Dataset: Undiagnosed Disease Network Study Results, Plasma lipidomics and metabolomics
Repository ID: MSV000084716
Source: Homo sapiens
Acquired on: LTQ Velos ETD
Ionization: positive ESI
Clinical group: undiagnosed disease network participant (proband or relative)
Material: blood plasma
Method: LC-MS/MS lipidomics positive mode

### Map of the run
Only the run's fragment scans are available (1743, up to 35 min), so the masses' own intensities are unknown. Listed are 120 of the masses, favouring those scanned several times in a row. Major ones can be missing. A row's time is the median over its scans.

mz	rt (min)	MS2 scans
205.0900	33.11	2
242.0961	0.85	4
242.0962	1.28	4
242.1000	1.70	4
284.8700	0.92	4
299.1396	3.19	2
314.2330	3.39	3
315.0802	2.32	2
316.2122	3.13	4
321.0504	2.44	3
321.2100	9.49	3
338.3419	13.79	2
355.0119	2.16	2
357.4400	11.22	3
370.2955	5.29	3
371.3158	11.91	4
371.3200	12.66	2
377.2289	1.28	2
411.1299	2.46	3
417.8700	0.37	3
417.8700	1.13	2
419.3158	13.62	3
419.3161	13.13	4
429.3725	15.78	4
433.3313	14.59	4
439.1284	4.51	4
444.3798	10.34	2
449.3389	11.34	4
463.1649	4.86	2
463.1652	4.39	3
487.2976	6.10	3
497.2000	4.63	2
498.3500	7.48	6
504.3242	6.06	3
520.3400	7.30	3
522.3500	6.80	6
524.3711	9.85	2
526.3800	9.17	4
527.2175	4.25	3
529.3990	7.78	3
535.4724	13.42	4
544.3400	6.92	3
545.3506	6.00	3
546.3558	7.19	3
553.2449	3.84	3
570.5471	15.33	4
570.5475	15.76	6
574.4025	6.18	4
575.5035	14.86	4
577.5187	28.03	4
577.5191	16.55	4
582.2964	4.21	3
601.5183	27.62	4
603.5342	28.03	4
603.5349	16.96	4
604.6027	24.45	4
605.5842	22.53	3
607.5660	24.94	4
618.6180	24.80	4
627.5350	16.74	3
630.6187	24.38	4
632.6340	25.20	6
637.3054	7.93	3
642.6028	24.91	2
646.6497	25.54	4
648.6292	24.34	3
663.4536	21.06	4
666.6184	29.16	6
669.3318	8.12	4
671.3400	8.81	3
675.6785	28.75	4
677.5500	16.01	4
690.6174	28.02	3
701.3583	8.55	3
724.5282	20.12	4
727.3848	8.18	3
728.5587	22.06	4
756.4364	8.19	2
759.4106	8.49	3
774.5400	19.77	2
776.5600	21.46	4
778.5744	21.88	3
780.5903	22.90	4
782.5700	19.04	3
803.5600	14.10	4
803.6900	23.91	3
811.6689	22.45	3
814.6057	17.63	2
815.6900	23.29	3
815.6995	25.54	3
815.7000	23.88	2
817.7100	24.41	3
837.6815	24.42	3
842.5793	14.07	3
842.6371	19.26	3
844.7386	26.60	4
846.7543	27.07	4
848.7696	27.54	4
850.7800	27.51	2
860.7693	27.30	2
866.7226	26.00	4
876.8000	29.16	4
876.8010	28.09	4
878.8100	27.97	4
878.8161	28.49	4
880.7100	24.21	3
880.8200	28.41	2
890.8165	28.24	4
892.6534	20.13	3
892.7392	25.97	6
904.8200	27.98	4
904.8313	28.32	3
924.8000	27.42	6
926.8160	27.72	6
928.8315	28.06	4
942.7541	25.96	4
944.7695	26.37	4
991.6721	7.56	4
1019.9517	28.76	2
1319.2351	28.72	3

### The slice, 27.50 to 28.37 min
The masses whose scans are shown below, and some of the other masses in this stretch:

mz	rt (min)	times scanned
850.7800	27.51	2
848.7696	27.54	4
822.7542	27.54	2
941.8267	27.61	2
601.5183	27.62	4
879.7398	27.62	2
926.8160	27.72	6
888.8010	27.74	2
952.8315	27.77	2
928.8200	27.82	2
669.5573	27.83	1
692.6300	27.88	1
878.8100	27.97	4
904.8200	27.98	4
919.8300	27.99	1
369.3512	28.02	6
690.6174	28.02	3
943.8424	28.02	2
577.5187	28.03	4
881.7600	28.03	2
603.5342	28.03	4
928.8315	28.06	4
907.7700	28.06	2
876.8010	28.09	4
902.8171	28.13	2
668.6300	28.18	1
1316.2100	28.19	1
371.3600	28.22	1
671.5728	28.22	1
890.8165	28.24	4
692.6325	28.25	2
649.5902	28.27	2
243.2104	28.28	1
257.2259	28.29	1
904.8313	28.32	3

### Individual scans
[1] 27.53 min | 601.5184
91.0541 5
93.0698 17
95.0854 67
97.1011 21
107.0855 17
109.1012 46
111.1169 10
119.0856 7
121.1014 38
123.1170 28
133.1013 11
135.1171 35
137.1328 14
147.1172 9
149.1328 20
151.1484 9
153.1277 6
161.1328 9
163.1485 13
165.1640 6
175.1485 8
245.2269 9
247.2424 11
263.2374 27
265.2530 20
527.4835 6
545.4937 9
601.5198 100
Best ion formula, uncertain: C39H69O4+. Confidence 0.85.

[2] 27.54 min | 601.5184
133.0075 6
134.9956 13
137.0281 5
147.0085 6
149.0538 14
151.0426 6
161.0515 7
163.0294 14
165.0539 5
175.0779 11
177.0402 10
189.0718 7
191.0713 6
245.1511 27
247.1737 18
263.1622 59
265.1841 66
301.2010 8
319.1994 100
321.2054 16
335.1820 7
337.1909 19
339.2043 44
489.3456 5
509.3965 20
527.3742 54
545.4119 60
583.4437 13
Best ion formula, uncertain: C39H69O4+. A better scan would help confirm this. Much of the strong signal is not assigned to this ion.

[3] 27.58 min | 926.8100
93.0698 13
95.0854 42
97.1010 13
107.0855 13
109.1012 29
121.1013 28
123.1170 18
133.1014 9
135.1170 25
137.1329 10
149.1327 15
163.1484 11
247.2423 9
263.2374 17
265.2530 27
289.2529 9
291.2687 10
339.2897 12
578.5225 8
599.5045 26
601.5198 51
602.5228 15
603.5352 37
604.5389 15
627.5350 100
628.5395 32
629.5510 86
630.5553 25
Best ion formula, uncertain: C59H106NO6+.

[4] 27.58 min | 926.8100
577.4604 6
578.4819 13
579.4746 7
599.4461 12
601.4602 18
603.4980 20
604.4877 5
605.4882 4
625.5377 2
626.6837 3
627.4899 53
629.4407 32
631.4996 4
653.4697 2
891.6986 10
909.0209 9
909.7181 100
Best ion formula, uncertain: C59H106NO6+. The selected precursor is its M+2 isotope peak.

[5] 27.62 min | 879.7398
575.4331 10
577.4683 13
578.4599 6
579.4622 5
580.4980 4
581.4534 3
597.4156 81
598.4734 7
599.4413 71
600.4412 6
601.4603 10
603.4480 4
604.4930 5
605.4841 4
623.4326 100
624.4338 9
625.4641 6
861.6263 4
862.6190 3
Ion formula C55H100NaO6+; adduct and structure open. A better scan would help confirm this.

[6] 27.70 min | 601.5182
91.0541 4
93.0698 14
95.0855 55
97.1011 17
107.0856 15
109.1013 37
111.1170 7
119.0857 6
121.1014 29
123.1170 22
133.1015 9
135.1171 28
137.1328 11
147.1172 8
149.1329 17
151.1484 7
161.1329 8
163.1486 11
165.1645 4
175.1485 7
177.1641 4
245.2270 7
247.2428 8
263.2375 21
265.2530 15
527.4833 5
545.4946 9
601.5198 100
Best ion formula, uncertain: C39H69O4+. Confidence 0.85.

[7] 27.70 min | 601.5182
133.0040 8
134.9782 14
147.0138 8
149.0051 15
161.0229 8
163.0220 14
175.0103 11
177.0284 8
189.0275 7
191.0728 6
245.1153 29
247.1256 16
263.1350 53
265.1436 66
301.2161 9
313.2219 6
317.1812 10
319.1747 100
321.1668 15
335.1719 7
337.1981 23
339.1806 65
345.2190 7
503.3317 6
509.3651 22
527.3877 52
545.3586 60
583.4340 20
Best ion formula, uncertain: C39H69O4+. A better scan would help confirm this. Much of the strong signal is not assigned to this ion.

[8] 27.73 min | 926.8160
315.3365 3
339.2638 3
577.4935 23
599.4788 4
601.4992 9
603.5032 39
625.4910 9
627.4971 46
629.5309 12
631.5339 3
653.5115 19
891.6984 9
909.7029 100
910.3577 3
Best ion formula, uncertain: C59H108NO6+. Much of the strong signal is not assigned to this ion.

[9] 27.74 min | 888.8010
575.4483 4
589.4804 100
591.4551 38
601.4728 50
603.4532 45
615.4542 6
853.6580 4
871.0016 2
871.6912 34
Best ion formula, uncertain: C56H106NO6+. A better scan would help confirm this.

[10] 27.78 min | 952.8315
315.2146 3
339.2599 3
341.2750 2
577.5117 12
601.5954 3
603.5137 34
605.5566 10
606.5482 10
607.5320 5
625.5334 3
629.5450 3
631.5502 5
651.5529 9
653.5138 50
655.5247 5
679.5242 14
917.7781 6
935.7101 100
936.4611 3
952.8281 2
Best ion formula, uncertain: C61H110NO6+. Much of the strong signal is not assigned to this ion.

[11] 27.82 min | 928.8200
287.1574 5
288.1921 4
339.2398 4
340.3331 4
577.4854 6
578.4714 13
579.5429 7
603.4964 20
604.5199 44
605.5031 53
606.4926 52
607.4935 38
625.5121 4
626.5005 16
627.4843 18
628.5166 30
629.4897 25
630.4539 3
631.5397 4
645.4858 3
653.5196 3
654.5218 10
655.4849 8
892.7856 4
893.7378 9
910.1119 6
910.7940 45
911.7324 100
Best ion formula, uncertain: C59H108NO6+. The selected precursor is its M+2 isotope peak.

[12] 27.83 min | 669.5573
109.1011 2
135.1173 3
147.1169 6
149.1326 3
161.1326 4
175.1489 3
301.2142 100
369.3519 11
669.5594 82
A weak lead: CE 18:3, C45H74O2, [M+Na]+. Confidence 0.55.

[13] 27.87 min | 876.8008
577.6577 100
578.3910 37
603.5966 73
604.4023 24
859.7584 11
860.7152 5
Best ion formula, uncertain: C55H106NO6+.

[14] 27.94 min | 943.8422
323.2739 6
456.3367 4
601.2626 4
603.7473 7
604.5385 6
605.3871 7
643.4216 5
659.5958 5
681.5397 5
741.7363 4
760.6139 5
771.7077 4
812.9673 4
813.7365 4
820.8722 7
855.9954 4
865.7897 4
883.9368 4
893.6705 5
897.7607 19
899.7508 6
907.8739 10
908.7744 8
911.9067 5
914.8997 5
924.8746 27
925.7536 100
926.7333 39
Best ion formula, uncertain: C59H111N2O6+. Another ion of the same compound would help confirm this. Much of the strong signal is not assigned to this ion.

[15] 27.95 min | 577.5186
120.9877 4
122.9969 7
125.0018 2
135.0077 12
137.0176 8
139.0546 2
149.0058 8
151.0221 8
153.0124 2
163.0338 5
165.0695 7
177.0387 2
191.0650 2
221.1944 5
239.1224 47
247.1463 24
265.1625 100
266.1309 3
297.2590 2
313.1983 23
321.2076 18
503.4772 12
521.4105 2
Ion formula C37H69O4+; adduct and structure open. A better scan would help confirm this. Much of the strong signal is not assigned to this ion.

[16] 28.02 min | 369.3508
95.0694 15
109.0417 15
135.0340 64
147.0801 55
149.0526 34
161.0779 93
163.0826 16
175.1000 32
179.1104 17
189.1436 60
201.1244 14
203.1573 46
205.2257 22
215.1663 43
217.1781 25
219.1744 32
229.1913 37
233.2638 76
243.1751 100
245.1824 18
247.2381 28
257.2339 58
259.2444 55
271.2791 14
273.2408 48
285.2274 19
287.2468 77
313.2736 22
Ion formula C27H45+; adduct and structure open. A better scan would help confirm this. Much of the strong signal is not assigned to this ion.

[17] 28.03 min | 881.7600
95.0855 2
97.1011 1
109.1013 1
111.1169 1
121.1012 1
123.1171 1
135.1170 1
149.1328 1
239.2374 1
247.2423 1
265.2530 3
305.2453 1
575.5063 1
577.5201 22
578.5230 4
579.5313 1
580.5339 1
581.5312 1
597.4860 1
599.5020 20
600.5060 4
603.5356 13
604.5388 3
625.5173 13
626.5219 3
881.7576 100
C55H102NaO6+; most likely C55H102O6 as [M+Na]+. No structure assigned. Confidence 0.96.

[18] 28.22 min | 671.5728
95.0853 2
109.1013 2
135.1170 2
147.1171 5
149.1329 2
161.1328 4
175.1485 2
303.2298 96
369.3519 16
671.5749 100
Tentative: CE 18:2 (C45H76O2, [M+Na]+).

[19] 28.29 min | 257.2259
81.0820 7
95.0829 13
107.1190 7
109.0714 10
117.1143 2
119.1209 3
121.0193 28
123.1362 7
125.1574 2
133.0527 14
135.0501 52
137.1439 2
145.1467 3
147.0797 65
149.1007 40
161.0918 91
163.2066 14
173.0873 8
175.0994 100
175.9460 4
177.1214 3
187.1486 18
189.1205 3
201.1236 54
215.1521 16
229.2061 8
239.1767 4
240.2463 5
Ion formula C19H29+; adduct and structure open. A better scan would help confirm this. Much of the strong signal is not assigned to this ion.

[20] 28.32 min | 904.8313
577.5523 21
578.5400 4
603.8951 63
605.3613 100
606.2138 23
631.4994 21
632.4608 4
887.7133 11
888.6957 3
Best ion formula, uncertain: C57H110NO6+. Much of the strong signal is not assigned to this ion.

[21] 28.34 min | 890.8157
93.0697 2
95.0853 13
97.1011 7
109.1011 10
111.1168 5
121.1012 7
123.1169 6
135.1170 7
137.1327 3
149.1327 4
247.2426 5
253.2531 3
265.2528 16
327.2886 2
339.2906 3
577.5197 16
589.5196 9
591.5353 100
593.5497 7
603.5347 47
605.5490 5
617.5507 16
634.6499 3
Assigned ions: 617.5507 C40H73O4+, 603.5347 C39H71O4+, 591.5353 C38H71O4+, 265.2528 C18H33O+. Lipid: TG 53:2 (C56H104O6, [M+NH4]+).

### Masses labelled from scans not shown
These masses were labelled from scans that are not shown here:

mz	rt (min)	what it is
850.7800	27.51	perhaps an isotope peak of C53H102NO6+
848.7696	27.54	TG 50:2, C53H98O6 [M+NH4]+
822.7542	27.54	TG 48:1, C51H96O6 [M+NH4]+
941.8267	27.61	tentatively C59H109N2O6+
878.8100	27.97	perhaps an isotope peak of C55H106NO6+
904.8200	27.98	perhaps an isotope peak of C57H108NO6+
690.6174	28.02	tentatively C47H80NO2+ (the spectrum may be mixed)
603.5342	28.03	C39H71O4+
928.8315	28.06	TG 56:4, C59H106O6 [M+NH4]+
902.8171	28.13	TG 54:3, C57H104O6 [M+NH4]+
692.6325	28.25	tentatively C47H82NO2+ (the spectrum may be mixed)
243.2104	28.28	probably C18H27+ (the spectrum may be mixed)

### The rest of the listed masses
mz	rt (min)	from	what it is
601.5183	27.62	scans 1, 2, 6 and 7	tentatively C39H69O4+
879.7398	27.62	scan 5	probably C55H100NaO6+
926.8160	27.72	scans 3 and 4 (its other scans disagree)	perhaps an isotope peak of C59H106NO6+
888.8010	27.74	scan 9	tentatively C56H106NO6+
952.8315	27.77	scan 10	tentatively C61H110NO6+ (the spectrum may be mixed)
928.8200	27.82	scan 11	perhaps an isotope peak of C59H108NO6+
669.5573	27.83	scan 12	tentatively CE 18:3, C45H74O2 [M+Na]+
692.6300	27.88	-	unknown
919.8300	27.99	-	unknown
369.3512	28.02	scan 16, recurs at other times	probably C27H45+ (the spectrum may be mixed) (perhaps background, or a peak's tail)
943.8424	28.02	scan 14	tentatively C59H111N2O6+ (the spectrum may be mixed)
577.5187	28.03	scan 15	probably C37H69O4+ (the spectrum may be mixed)
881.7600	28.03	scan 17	probably C55H102O6 [M+Na]+
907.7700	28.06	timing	probably [M+Na]+ of the molecule that gives 902.8171 (TG 54:3)
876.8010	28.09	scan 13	tentatively C55H106NO6+
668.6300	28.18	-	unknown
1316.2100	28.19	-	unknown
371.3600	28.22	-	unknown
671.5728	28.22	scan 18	tentatively CE 18:2 or an isomer, C45H76O2 [M+Na]+
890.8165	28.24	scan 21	TG 53:2, C56H104O6 [M+NH4]+
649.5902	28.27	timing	probably [M+H]+ of the molecule that gives 671.5728 (tentatively CE 18:2 or an isomer)
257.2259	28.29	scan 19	probably C19H29+ (the spectrum may be mixed)
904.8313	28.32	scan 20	tentatively C57H110NO6+ (the spectrum may be mixed)

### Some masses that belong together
- At 28.13 min, 2 masses probably come from one molecule, TG 54:3 (C57H104O6): 902.8171 [M+NH4]+ and 907.7700 [M+Na]+.
- At 28.22 min, 2 masses probably come from one molecule, tentatively CE 18:2 or an isomer (C45H76O2): 671.5728 [M+Na]+ and 649.5902 [M+H]+.